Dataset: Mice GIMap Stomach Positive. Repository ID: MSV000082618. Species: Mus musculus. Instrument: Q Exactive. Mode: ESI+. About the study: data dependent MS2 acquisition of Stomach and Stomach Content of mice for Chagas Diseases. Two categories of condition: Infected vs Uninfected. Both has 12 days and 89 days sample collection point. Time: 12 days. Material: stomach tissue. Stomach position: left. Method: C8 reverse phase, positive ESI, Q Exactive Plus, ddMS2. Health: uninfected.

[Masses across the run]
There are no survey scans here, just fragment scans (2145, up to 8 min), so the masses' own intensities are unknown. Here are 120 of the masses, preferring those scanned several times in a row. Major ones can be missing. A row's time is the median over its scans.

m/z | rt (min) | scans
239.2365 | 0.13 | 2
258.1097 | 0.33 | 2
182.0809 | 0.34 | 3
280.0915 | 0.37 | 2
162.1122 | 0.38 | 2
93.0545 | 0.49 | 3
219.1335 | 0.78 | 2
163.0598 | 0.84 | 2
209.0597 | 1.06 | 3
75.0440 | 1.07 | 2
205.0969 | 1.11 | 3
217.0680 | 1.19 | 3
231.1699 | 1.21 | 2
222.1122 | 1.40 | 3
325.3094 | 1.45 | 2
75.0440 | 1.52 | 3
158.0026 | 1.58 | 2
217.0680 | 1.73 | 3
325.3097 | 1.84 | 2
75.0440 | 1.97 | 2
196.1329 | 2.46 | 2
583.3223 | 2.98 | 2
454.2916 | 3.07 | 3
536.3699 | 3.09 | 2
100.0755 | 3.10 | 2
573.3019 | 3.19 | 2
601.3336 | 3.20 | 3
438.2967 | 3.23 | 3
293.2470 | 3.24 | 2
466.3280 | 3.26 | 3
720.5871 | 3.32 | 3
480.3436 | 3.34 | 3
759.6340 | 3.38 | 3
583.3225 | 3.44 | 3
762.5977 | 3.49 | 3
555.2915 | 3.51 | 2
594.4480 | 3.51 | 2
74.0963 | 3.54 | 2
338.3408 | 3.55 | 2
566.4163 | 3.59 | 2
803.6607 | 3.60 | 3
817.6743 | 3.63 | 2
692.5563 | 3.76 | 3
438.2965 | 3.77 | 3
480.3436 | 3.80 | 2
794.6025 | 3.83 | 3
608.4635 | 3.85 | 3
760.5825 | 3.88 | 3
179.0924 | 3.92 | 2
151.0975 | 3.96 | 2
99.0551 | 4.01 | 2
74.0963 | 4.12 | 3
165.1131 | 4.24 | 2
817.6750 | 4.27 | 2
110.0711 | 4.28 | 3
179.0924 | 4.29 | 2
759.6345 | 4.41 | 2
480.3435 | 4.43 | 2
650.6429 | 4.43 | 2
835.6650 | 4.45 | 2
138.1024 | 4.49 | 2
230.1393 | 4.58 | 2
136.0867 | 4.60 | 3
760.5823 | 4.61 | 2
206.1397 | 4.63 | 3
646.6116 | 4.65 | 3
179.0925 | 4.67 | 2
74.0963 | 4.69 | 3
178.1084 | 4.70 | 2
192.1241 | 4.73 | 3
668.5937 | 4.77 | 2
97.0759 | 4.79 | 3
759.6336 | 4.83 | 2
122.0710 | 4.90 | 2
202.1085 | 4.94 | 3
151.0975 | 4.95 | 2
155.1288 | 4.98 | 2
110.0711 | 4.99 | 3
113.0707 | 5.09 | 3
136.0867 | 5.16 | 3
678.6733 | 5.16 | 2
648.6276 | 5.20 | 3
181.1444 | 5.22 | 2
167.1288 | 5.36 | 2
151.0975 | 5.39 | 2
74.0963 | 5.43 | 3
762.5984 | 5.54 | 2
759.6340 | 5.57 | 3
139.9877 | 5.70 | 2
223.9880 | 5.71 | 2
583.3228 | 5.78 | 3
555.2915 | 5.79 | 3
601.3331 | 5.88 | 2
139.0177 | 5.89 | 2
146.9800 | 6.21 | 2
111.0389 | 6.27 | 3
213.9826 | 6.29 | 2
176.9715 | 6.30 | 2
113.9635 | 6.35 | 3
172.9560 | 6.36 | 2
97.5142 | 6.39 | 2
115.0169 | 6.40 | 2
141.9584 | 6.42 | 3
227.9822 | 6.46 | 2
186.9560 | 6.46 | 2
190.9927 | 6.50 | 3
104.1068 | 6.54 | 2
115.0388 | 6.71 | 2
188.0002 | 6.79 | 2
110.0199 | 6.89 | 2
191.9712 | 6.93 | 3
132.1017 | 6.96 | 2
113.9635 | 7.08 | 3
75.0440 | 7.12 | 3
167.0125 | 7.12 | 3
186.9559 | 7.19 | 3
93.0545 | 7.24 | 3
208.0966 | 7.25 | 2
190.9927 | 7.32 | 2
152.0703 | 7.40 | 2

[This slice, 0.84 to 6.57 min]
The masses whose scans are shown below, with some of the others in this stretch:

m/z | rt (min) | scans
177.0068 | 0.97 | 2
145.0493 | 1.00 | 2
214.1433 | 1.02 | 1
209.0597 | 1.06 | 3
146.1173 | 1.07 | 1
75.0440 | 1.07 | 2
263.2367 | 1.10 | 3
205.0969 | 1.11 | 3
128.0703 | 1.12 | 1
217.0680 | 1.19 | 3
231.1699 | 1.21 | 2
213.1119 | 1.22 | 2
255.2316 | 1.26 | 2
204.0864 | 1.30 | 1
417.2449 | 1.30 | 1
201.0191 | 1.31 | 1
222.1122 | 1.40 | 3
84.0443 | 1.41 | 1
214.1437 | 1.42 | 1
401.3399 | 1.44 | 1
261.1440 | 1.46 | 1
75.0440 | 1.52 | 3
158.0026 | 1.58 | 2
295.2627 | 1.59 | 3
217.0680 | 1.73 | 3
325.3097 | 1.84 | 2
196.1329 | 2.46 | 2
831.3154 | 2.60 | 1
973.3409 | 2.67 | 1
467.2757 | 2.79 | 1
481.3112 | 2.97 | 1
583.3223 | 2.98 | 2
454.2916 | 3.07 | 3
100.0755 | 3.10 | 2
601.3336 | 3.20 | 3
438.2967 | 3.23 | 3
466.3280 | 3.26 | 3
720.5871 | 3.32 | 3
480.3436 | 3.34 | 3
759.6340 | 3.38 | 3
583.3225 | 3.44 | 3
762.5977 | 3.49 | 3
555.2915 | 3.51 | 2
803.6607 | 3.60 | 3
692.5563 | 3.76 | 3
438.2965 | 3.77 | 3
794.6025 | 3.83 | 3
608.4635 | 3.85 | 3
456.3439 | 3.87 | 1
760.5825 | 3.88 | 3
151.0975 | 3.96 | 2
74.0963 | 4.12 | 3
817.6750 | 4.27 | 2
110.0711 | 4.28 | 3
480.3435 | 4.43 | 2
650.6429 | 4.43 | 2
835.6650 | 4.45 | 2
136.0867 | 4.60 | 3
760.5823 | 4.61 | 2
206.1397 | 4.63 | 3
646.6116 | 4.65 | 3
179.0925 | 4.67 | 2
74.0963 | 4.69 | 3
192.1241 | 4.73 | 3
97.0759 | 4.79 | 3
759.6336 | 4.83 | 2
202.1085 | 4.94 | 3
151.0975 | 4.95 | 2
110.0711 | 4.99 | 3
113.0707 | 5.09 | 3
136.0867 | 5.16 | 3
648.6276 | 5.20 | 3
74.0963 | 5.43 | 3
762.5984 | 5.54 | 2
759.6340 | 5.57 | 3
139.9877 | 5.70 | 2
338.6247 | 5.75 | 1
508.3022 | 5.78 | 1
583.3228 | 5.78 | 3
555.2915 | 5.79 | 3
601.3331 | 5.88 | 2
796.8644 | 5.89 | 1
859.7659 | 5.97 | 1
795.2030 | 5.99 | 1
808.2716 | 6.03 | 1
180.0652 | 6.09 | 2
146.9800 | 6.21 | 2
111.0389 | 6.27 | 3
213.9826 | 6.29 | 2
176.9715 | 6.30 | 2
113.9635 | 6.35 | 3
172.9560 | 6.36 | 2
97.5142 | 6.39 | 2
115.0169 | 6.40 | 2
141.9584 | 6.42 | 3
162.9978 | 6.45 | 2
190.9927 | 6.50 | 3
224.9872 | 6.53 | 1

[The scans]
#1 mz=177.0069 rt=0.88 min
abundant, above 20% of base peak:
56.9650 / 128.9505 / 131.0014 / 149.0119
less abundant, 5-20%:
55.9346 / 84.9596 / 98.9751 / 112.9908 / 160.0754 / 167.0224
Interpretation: Likely inorganic or metal-containing ion.

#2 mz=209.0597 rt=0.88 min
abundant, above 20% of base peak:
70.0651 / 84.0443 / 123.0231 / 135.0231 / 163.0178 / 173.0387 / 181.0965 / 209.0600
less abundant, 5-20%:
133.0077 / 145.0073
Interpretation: Mass differences fit 2 H2O to 173.0387, C2H6O to 163.0178. By mass alone: 84.0443 C4H6NO+, 70.0651 C4H8N+. Commonly read as 84.0443 (glutamate or glutamine fragment), 70.0651 (proline immonium), though other structures fit.

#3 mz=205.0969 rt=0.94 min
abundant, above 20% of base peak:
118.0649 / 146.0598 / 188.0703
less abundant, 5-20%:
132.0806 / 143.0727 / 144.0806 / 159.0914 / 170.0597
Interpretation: Fragment formulas: 188.0703 C11H10NO2+, 146.0598 C9H8NO+. Neutral formula C11H12N2O2 ([M+H]+); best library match Tryptophan, SMILES NC(Cc1c[nH]c2ccccc12)C(=O)O.

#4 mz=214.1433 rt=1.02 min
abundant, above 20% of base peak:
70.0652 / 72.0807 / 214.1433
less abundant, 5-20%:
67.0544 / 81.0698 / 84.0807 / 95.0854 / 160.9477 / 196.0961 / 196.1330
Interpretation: Ion formula C11H20NO3+; adduct and structure open.

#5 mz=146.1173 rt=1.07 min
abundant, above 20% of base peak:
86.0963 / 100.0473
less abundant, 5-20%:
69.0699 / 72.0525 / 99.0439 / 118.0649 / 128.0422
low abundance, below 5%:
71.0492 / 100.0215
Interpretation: Ion formula C7H16NO2+; adduct and structure open.

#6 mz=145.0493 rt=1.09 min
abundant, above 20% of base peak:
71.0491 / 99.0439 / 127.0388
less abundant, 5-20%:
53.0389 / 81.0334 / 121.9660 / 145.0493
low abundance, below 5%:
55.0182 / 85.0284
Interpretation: Assigned product ions: 99.0439 C5H7O2+, 71.0491 C4H7O+. Ion formula C6H9O4+; adduct and structure open.

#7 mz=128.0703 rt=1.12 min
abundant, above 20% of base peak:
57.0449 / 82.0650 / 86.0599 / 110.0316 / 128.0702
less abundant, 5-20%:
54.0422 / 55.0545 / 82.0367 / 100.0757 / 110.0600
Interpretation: Assigned product ions: 110.0600 C6H8NO+, 100.0757 C5H10NO+, 86.0599 C4H8NO+, 82.0650 C5H8N+, 55.0545 C4H7+. Ion formula C6H10NO2+; adduct and structure open.

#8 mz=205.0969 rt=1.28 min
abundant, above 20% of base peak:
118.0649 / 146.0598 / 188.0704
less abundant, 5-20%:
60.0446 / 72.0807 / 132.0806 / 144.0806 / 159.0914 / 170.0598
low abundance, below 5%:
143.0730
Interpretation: Assigned ions: 188.0704 C11H10NO2+, 159.0914 C10H11N2+, 146.0598 C9H8NO+, 144.0806 C10H10N+, 132.0806 C9H10N+, 118.0649 C8H8N+. C11H12N2O2, seen as [M+H]+. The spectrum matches Tryptophan, NC(Cc1c[nH]c2ccccc12)C(=O)O (MSI level 2).

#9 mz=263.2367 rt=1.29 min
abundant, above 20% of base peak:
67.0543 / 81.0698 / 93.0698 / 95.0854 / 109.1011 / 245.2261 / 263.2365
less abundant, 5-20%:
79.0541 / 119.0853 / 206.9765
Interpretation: Ion formula C18H31O+; adduct and structure open.

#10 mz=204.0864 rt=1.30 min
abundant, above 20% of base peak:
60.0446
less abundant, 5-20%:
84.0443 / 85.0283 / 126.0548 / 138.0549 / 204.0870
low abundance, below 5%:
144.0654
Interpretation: Assigned product ions: 85.0283 C4H5O2+, 60.0446 C2H6NO+. Ion formula C8H14NO5+; adduct and structure open.

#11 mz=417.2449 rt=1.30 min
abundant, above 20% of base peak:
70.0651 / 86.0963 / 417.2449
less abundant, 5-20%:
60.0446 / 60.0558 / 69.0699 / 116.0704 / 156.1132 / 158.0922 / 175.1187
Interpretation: Ion C17H33N6O6+, likely [M+H]+ of C17H32N6O6; structure open. Likely class: Polypeptides.

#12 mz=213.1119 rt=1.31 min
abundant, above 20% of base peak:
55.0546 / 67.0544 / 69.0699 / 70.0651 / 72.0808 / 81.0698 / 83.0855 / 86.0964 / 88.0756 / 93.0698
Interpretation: Mass differences fit C5H8O4 to 81.0698, C6H10O4 to 67.0544. By mass alone: 88.0756 C4H10NO+, 81.0698 C6H9+, 72.0808 C4H10N+, 69.0699 C5H9+, 55.0546 C4H7+.

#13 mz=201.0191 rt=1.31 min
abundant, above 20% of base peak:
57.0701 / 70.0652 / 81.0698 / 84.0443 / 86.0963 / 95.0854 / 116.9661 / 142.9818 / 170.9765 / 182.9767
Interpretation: By mass alone: 84.0443 C4H6NO+. Commonly read as 84.0443 (glutamate or glutamine fragment), though other structures fit.

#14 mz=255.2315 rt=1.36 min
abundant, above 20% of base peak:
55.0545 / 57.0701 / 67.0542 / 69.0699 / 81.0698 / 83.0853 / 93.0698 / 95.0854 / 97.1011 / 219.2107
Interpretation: Ion formula C16H31O2+; adduct and structure open.

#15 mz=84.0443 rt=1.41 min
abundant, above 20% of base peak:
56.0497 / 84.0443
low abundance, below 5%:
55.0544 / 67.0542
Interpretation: Ion formula C4H6NO+; adduct and structure open. May be an in-source fragment.

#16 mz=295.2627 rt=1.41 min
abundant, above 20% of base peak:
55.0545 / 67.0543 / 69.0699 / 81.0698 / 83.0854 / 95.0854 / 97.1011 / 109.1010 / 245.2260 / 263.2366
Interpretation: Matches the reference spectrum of FA 18:1;O methyl ester: C19H36O3, ion [M+H-H2O]+. The places of the oxygens and of any double bond are not determined.

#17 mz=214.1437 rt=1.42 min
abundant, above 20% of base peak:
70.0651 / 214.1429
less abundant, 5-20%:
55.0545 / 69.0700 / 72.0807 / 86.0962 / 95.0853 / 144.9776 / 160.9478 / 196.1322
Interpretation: Ion formula C11H20NO3+; adduct and structure open.

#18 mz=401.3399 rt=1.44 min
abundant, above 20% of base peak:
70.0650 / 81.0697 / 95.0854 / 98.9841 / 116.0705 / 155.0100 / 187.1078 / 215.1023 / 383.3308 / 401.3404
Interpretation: By mass alone: 116.0705 C5H10NO2+, 95.0854 C7H11+, 81.0697 C6H9+, 70.0650 C4H8N+. Commonly read as 70.0650 (proline immonium), though other structures fit.

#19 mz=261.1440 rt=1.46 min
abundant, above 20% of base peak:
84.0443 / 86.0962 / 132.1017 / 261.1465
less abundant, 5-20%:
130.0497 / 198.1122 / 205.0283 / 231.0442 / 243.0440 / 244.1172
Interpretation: Characteristic ions: 86.0962 leucine/isoleucine immonium. [M+H]+ of gamma-Glutamylleucine (C11H20N2O5); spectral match. CC(C)CC(N=C(O)CCC(N)C(=O)O)C(=O)O Stereochemistry is not determined.

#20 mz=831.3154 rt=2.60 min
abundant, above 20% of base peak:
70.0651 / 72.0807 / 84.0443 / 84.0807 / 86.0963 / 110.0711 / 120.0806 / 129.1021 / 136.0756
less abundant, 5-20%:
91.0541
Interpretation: By mass alone: 120.0806 C8H10N+, 86.0963 C5H12N+, 84.0807 C5H10N+, 72.0807 C4H10N+, 70.0651 C4H8N+. Commonly read as 120.0806 (phenylalanine immonium), 84.0807 (lysine or pipecolate immonium), 70.0651 (proline immonium), though other structures fit.

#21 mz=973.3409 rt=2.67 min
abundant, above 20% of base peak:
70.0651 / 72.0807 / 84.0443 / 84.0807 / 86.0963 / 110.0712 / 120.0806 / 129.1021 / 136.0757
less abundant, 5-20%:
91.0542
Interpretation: By mass alone: 120.0806 C8H10N+, 110.0712 C5H8N3+, 86.0963 C5H12N+, 84.0807 C5H10N+, 70.0651 C4H8N+. Commonly read as 120.0806 (phenylalanine immonium), 110.0712 (histidine immonium), 86.0963 (leucine or isoleucine immonium), though other structures fit.

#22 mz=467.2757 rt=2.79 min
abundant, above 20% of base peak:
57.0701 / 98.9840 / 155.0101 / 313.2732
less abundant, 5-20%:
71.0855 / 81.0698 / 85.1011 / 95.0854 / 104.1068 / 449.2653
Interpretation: Mass differences fit H2O to 449.2653. Assigned product ions: 313.2732 C19H37O3+, 155.0101 C3H8O5P+. Tentative composition C22H44O8P+.

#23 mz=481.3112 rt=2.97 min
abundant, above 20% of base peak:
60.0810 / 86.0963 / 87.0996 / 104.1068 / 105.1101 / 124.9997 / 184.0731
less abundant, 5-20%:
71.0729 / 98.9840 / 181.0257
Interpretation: Probably LPE 18:1, C23H46NO7P, as [M+H]+. The selected precursor is its M+1 isotope peak.

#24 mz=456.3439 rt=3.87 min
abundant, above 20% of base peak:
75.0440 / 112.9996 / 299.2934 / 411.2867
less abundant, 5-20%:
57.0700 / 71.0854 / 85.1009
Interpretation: Mass differences fit C2H7N to 411.2867. Peaks explained: 112.9996 CH6O4P+, 75.0440 C3H7O2+. Ion C22H51NO6P+, likely [M+NH4]+ of C22H47O6P; structure open.
Ranked candidates for C22H47O6P [M+NH4]+: mLPA(O-18:0), CCCCCCCCCCCCCCCCCCOCC(O)COP(=O)(O)OC 0.20; CCCCCCCCCCCCCCCCOCC(O)COP(=O)(OC)OCC (in silico) 0.09; CCCCCCCCCCCCCCCCOCC(COP(=O)(O)OC)OCC (in silico) 0.04; something else 0.67

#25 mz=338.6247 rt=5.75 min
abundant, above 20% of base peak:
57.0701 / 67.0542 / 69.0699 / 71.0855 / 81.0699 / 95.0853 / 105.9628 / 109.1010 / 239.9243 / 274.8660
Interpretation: By mass alone: 95.0853 C7H11+, 81.0699 C6H9+, 71.0855 C5H11+, 67.0542 C5H7+, 57.0701 C4H9+.

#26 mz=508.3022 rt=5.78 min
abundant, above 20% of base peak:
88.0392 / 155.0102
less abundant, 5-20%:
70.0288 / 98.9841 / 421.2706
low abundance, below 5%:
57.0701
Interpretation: Tentative composition C24H47NO8P+. Likely class: Glycerophospholipids.

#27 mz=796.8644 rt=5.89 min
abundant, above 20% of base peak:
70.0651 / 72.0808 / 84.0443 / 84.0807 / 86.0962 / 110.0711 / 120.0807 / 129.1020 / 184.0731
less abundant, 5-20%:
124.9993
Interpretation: By mass alone: 120.0807 C8H10N+, 86.0962 C5H12N+, 84.0807 C5H10N+, 72.0808 C4H10N+, 70.0651 C4H8N+. Commonly read as 120.0807 (phenylalanine immonium), 84.0807 (lysine or pipecolate immonium), 70.0651 (proline immonium), though other structures fit.

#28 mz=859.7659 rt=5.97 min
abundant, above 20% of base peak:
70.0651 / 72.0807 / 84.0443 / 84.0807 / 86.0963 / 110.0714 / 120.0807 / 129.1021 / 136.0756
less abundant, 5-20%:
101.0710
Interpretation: By mass alone: 129.1021 C6H13N2O+, 86.0963 C5H12N+, 84.0807 C5H10N+, 72.0807 C4H10N+, 70.0651 C4H8N+. Commonly read as 84.0807 (lysine or pipecolate immonium), 70.0651 (proline immonium), though other structures fit.

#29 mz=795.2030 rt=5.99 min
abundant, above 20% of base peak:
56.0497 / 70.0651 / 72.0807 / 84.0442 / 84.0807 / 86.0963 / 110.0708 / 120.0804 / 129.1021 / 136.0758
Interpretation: By mass alone: 129.1021 C6H13N2O+, 86.0963 C5H12N+, 84.0807 C5H10N+, 72.0807 C4H10N+, 70.0651 C4H8N+. Commonly read as 86.0963 (leucine or isoleucine immonium), 84.0807 (lysine or pipecolate immonium), 70.0651 (proline immonium), though other structures fit.

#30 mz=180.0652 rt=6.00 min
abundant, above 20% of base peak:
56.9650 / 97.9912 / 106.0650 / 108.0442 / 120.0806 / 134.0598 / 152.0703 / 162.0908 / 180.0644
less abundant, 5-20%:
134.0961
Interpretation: Mass differences fit CO to 152.0703, CH2O2 to 134.0598, C2H2O3 to 106.0650. Ion formula C9H10NO3+; adduct and structure open. This ion alone may not settle the call.

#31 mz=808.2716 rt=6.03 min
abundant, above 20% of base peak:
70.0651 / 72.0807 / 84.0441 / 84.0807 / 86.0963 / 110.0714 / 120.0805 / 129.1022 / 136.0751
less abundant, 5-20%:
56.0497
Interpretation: By mass alone: 110.0714 C5H8N3+, 86.0963 C5H12N+, 84.0807 C5H10N+, 72.0807 C4H10N+, 70.0651 C4H8N+. Commonly read as 110.0714 (histidine immonium), 86.0963 (leucine or isoleucine immonium), 84.0807 (lysine or pipecolate immonium), though other structures fit.

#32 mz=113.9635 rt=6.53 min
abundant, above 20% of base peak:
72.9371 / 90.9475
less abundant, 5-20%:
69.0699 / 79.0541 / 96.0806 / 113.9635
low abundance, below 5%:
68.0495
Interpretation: Likely iron adduct ion: FeC2H4NO+.

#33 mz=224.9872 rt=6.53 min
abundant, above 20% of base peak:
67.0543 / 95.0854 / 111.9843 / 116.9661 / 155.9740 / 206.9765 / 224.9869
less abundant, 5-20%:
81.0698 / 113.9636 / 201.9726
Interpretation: Mass differences fit H2O to 206.9765.

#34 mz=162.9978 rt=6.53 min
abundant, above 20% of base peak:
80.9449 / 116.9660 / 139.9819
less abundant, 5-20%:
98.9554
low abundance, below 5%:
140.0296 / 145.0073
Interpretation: Likely inorganic or metal-containing ion.

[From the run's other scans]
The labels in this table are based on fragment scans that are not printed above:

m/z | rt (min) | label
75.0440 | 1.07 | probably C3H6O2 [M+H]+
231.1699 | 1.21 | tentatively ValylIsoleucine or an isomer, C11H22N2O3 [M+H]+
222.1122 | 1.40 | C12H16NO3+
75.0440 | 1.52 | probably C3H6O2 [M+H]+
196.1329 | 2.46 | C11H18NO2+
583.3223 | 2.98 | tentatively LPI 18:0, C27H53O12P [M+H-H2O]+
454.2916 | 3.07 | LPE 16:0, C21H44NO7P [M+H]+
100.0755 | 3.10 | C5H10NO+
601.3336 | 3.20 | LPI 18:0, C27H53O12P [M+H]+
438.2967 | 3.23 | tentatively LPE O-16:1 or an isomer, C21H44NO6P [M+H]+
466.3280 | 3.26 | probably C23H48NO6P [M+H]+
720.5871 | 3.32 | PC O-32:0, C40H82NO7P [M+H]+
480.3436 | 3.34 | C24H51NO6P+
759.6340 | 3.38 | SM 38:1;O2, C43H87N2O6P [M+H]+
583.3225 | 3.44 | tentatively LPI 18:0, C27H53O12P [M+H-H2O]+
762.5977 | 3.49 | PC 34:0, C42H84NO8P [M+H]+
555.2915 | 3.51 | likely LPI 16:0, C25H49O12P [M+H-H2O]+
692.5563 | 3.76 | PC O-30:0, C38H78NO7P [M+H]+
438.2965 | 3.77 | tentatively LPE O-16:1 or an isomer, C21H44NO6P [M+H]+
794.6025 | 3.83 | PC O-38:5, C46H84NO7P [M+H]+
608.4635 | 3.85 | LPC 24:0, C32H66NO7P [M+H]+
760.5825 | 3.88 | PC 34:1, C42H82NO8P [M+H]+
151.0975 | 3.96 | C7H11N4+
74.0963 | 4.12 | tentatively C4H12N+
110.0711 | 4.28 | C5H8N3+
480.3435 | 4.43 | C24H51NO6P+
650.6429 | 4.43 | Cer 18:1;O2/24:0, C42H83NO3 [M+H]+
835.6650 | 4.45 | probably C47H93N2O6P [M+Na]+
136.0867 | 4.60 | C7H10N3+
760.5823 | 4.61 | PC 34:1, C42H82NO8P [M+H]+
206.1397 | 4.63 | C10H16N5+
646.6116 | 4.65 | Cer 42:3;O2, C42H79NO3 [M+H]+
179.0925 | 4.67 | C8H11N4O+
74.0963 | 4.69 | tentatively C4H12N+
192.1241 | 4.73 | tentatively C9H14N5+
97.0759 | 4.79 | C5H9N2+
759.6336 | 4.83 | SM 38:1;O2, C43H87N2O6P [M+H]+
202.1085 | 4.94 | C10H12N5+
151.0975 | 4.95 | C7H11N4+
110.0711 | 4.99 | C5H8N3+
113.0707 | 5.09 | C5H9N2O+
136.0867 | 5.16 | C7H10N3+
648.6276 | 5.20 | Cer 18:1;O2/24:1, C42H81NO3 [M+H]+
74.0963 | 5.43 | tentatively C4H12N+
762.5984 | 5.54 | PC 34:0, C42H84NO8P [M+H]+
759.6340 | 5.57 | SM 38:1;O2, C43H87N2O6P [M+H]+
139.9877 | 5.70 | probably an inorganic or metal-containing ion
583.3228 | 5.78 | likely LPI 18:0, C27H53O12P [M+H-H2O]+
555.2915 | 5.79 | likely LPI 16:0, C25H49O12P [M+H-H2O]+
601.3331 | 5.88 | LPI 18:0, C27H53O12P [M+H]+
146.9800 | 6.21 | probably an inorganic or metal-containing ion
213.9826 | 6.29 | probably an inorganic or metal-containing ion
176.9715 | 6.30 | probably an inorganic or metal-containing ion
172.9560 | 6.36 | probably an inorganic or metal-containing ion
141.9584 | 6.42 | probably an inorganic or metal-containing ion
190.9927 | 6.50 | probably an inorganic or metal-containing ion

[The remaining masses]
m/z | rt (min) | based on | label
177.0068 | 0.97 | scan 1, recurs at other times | probably an inorganic or metal-containing ion (perhaps background, or a peak's tail)
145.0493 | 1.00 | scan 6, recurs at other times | C6H9O4+ (perhaps background, or a peak's tail)
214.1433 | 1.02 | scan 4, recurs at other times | C11H20NO3+ (perhaps background, or a peak's tail)
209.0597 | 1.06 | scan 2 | unknown
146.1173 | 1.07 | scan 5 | C7H16NO2+
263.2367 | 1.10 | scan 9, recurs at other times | C18H31O+ (perhaps background, or a peak's tail)
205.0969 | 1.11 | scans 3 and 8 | putatively Tryptophan, C11H12N2O2 [M+H]+
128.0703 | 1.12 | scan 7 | C6H10NO2+
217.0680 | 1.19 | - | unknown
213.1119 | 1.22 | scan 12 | unknown
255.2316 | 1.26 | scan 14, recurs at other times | C16H31O2+ (perhaps background, or a peak's tail)
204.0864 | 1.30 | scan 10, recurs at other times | C8H14NO5+ (perhaps background, or a peak's tail)
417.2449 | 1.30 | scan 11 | probably C17H32N6O6 [M+H]+
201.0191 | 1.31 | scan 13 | unknown
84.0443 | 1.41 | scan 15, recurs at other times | C4H6NO+ (perhaps background, or a peak's tail)
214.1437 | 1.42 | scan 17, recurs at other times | C11H20NO3+ (perhaps background, or a peak's tail)
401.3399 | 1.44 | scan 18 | unknown
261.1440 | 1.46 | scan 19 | putatively gamma-Glutamylleucine or an isomer, C11H20N2O5 [M+H]+
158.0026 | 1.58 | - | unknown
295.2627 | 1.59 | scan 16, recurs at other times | putatively FA 18:1;O methyl ester, C19H36O3 [M+H-H2O]+ (perhaps background, or a peak's tail)
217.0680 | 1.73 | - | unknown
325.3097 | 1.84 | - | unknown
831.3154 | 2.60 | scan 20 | unknown
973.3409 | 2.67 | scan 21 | unknown
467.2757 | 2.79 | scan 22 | tentatively C22H44O8P+
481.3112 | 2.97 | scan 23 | perhaps an isotope peak of C23H47NO7P+
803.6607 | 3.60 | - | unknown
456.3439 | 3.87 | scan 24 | probably C22H47O6P [M+NH4]+
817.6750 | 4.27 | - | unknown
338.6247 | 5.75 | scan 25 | unknown
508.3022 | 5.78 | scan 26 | tentatively C24H47NO8P+
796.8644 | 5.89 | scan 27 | unknown
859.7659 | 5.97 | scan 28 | unknown
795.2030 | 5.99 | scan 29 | unknown
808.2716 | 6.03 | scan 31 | unknown
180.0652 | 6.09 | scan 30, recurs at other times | probably C9H10NO3+ (perhaps background, or a peak's tail)
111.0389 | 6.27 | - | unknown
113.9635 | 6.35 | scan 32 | probably an iron adduct ion
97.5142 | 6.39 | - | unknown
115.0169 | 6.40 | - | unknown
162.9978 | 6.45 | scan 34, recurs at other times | probably an inorganic or metal-containing ion (perhaps background, or a peak's tail)
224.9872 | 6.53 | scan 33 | unknown